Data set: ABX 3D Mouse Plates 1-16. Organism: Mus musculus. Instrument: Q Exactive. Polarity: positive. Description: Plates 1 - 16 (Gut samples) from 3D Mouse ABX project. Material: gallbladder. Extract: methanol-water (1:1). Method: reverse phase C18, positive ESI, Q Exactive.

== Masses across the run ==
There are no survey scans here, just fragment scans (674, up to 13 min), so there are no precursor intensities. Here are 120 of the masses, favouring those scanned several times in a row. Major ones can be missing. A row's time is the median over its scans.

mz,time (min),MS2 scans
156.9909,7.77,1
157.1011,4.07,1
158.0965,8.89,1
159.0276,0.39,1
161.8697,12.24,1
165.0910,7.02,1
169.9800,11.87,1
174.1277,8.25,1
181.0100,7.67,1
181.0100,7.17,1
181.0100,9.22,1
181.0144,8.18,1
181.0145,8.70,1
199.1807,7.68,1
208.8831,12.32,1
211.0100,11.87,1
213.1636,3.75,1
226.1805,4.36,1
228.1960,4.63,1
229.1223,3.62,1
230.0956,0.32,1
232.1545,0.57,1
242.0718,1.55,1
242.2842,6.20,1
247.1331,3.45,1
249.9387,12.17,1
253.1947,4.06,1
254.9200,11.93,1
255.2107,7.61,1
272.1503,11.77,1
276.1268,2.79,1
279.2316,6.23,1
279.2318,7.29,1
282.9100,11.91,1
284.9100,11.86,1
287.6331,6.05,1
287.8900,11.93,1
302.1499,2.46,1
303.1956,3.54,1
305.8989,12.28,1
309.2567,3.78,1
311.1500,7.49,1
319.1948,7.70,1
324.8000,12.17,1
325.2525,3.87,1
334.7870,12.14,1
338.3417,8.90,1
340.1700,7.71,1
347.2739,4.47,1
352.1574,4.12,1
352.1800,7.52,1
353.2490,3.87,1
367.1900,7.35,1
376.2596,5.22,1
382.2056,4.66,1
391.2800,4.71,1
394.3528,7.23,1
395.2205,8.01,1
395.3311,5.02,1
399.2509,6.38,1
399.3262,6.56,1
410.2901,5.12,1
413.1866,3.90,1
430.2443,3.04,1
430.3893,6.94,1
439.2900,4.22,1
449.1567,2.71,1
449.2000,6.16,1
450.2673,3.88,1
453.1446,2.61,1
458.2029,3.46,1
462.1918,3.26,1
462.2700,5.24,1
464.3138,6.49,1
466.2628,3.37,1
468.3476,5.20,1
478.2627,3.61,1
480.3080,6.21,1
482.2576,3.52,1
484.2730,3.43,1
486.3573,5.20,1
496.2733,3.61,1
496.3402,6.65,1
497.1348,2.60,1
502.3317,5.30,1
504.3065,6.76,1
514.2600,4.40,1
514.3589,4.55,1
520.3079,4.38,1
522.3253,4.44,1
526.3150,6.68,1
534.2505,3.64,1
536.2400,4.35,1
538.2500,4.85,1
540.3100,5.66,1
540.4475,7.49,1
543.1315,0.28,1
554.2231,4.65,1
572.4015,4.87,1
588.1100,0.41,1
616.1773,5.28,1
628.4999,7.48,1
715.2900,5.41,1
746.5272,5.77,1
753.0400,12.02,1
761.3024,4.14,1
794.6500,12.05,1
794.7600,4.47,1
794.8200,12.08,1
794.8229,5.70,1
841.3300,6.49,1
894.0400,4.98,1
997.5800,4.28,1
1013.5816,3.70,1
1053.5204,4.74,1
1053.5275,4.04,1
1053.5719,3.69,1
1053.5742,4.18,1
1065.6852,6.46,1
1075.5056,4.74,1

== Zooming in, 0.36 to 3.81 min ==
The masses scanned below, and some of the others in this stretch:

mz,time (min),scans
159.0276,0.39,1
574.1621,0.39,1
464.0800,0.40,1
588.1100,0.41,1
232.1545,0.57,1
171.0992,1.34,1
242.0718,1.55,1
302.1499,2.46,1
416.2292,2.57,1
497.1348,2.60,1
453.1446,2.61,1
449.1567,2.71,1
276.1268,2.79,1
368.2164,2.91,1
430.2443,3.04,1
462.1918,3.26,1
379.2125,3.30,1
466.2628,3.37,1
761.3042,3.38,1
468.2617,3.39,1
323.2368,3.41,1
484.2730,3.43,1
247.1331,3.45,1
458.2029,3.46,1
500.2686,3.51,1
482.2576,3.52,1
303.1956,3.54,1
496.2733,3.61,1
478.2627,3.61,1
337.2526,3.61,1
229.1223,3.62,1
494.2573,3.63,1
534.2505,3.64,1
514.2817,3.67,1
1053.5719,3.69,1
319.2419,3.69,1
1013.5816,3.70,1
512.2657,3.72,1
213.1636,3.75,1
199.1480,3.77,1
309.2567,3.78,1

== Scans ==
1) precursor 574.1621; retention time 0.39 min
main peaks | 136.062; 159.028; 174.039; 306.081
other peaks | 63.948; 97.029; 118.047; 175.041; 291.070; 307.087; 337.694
Small ions: 136.062 C5H6N5+, 97.029 C5H5O2+. Possible markers: 136.062 (protonated adenine). No confident formula. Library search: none.

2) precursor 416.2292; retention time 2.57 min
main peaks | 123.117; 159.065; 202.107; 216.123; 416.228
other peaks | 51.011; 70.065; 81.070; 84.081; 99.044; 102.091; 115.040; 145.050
Assigned ions: 216.123 C10H18NO4+, 202.107 C9H16NO4+, 123.117 C9H15+. C20H34NO8+; most likely C20H33NO8 as [M+H]+. No structure assigned. (p = 0.94)

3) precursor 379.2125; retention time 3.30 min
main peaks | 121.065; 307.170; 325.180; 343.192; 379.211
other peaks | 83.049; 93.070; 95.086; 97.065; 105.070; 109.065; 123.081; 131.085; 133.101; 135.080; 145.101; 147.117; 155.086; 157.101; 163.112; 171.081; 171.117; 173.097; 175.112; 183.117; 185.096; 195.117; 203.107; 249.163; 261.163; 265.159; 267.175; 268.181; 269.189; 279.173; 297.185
Fragments: 343.192 C21H27O4+, 325.180 C21H25O3+, 307.170 C21H23O2+, 279.173 C20H23O+, 147.117 C11H15+, 121.065 C8H9O+. C21H31O6+; most likely C21H30O6 as [M+H]+. No structure assigned. (p = 0.99). Class: Steroids and steroid derivatives.
Structure candidates for C21H30O6 [M+H]+, most likely first: 0.15 CC12CCC(=O)C=C1CCC1C2C(O)CC2(C)C1CCC2(O)C(=O)C(O)O; 0.08 18-hydroxycortisol, CC12CCC(=O)C=C1CCC1C2C(O)CC2(CO)C1CCC2(O)C(=O)CO; 0.05 CC12CCC(=O)C=C1CC(O)C1C2C(O)CC2(C)C1CCC2(O)C(=O)CO; 0.05 CC12CCC(=O)C=C1CCC1C2C(O)CC23COC(O)(CO)C2(O)CCC13; 0.04 CC12CCC(=O)C=C1CCC1C2C(O)CC2(C)C(O)(C(=O)CO)CCC12O; 0.63 something else

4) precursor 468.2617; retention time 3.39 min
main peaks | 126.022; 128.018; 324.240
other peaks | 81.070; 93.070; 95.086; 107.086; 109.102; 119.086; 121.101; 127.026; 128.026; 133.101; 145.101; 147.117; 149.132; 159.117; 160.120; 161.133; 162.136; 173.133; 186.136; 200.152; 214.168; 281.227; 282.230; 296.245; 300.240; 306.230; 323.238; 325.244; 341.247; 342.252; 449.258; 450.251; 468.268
Small ions: 161.133 C12H17+, 159.117 C12H15+, 147.117 C11H15+, 121.101 C9H13+, 95.086 C7H11+. No confident formula. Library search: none.

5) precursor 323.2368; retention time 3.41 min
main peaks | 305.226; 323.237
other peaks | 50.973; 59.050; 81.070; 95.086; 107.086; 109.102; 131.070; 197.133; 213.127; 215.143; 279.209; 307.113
Ion formula C23H31O+; adduct and structure open. (p = 0.96)

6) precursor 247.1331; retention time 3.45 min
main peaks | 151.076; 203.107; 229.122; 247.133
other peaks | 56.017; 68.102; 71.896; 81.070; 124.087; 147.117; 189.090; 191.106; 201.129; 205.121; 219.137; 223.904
Ion formula C15H19O3+; adduct and structure open. (p = 1.00) Class: Benzopyrans.

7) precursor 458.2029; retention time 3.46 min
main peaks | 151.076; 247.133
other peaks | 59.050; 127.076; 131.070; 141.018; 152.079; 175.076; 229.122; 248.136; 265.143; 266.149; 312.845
C21H32NO10+; most likely C21H28O10 as [M+NH4]+. No structure assigned. (p = 1.00). Class: Organooxygen compounds.
Structure candidates for C21H28O10 [M+NH4]+, most likely first: 0.45 gamma-CEHC glucuronide, Cc1c(OC2OC(C(=O)O)C(O)C(O)C2O)cc2c(c1C)OC(C)(CCC(=O)O)CC2; 0.55 something else

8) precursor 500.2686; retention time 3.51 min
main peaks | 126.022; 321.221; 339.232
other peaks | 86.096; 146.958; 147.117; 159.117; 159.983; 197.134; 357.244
Ion formula C25H42NO7S+; adduct and structure open. (p = 0.91).
Structure candidates for C25H41NO7S [M+H]+, most likely first: 0.11 CC(CC(=O)NCCS(=O)(=O)O)C1CCC2C3C(O)C(O)C4CC(=O)CCC4(C)C3CCC12C (in silico); 0.05 CC(CC(=O)NCCS(=O)(=O)O)C1CCC2C3CC(=O)C4CC(O)C(O)CC4(C)C3CCC12C (in silico); 0.84 something else

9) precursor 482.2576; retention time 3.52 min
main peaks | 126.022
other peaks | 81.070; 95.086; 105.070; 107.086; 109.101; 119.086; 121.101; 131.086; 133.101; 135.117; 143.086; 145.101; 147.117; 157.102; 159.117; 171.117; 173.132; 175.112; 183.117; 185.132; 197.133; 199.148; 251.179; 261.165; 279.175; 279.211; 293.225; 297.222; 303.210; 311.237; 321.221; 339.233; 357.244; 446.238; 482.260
Peaks explained: 339.233 C23H31O2+, 321.221 C23H29O+, 126.022 C2H8NO3S+. Level 3: related to the [M+H-2H2O]+ ion of taurohyocholic acid, CC(CCC(=O)NCCS(=O)(=O)O)C1CCC2C3C(O)C(O)C4CC(O)CCC4(C)C3CCC12C, with +O -CH2 (+1.9793 Da). That gives C25H40NO6S+. The scaffold is a hypothesis.

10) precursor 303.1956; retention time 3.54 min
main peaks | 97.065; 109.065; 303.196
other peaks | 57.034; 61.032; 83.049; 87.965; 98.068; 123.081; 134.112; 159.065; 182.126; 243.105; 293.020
C19H27O3+; most likely C19H26O3 as [M+H]+. No structure assigned. (p = 0.98). Class: Steroids and steroid derivatives.
Structure candidates for C19H26O3 [M+H]+, most likely first: 0.48 16alpha-hydroxyandrost-4-ene-3,17-dione, CC12CCC3C(CCC4=CC(=O)CCC43C)C1CC(O)C2=O; 0.08 CC12CCC3C(CCC4=CC(=O)CCC43C)C1CC(=O)OC2; 0.05 15beta-hydroxyandrostenedione, CC12CCC(=O)C=C1CCC1C2CCC2(C)C(=O)CC(O)C12; 0.04 Testololactone, CC12CCC3C(CC=C4CC(=O)CCC43C)C1CCC(=O)O2 (in silico); 0.04 12beta-hydroxyandrost-4-ene-3,17-dione, CC12CCC(=O)C=C1CCC1C2CC(O)C2(C)C(=O)CCC12; 0.31 something else

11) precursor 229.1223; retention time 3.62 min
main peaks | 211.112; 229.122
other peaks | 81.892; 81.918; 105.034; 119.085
Fragments: 211.112 C15H15O+, 119.085 C9H11+, 105.034 C7H5O+. Ion formula C15H17O2+; adduct and structure open. (p = 1.00)

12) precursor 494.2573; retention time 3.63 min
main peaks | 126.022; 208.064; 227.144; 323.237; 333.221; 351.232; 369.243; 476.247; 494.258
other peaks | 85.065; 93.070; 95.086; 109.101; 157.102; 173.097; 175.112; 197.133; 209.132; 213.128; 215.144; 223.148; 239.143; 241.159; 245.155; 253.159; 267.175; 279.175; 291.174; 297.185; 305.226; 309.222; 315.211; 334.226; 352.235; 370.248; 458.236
Assigned ions: 369.243 C24H33O3+, 351.232 C24H31O2+, 333.221 C24H29O+, 126.022 C2H8NO3S+. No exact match. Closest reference: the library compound, CC(CCC(=O)NCCS(=O)(=O)O)C1CCC2C3C(O)CC4CC(=O)CCC4(C)C3CC(O)C12C ([M+H-2H2O]+ 478.2622), shifted by +15.9949 (+O). Ion formula C26H40NO6S+. The formula is firmer than the structure.

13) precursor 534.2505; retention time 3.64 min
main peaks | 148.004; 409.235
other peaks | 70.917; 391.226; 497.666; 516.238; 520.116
Assigned product ions: 516.238 C26H39NNaO6S+, 409.235 C24H34NaO4+. C26H41NNaO7S+; most likely C26H41NO7S as [M+Na]+. No structure assigned. (p = 0.98) Class: Steroids and steroid derivatives.

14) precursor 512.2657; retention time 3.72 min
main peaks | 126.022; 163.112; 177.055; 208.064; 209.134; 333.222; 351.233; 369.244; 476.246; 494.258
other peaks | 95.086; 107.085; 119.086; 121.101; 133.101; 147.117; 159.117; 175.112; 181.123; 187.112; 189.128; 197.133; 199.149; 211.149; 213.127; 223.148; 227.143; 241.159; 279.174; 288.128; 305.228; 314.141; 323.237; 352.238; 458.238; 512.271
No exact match. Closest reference: taurohyocholic acid, CC(CCC(=O)NCCS(=O)(=O)O)C1CCC2C3C(O)C(O)C4CC(O)CCC4(C)C3CCC12C ([M+H-H2O]+ 498.2884), shifted by +13.9793 (+O -H2). Ion formula C26H42NO7S+. The formula is firmer than the structure.

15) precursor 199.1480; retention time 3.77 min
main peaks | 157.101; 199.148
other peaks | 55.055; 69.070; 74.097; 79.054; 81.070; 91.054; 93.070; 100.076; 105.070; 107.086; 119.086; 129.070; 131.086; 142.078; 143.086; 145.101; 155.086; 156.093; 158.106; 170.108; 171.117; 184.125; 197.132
Assigned ions: 157.101 C12H13+, 143.086 C11H11+. Ion formula C15H19+; adduct and structure open. (p = 1.00)

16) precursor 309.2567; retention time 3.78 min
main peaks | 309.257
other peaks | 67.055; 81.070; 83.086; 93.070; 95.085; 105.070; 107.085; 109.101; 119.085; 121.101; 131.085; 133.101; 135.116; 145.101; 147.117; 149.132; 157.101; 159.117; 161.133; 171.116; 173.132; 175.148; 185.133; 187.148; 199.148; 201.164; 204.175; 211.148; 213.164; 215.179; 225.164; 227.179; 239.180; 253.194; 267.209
Ion formula C23H33+; adduct and structure open. Possibly formed in the source. (p = 0.96)

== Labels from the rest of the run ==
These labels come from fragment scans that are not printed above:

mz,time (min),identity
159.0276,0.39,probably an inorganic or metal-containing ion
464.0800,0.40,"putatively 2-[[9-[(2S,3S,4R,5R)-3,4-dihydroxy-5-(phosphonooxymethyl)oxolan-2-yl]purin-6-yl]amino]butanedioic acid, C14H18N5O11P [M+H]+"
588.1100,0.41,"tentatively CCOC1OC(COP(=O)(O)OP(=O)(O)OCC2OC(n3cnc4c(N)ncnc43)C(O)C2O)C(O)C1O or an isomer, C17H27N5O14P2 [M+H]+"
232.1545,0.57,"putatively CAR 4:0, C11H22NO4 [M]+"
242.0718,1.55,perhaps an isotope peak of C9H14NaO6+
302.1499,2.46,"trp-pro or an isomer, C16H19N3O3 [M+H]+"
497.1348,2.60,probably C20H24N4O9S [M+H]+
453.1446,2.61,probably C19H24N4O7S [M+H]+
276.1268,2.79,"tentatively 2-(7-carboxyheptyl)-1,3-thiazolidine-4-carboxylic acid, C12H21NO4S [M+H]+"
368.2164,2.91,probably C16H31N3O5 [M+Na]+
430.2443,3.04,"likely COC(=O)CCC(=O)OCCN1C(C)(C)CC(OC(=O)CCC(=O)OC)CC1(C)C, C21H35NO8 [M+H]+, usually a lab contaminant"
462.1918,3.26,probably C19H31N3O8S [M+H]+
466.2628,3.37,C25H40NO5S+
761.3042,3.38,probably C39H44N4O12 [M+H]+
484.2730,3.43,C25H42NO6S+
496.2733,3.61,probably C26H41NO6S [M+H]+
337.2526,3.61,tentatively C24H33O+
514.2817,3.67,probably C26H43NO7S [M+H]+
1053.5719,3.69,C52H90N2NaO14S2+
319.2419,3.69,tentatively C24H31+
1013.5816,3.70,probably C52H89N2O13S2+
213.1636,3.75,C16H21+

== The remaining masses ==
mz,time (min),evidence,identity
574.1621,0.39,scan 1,unknown
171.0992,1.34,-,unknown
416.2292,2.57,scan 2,probably C20H33NO8 [M+H]+
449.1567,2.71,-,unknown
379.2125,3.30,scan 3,probably C21H30O6 [M+H]+
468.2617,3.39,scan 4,unknown
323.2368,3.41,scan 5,C23H31O+
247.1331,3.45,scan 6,C15H19O3+
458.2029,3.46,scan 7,probably C21H28O10 [M+NH4]+
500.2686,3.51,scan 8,C25H42NO7S+
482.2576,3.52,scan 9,C25H40NO6S+
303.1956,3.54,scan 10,probably C19H26O3 [M+H]+
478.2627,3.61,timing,probably [M+H-H2O]+ of the molecule that gives 496.2733 (C26H41NO6S)
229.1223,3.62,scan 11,C15H17O2+
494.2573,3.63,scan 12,C26H40NO6S+
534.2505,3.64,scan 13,probably C26H41NO7S [M+Na]+
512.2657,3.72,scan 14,C26H42NO7S+
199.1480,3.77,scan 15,C15H19+
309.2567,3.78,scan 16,probably C23H33+

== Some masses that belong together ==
- At 3.61 min, 2 masses probably come from one molecule, C26H41NO6S: 496.2733 [M+H]+ and 478.2627 [M+H-H2O]+.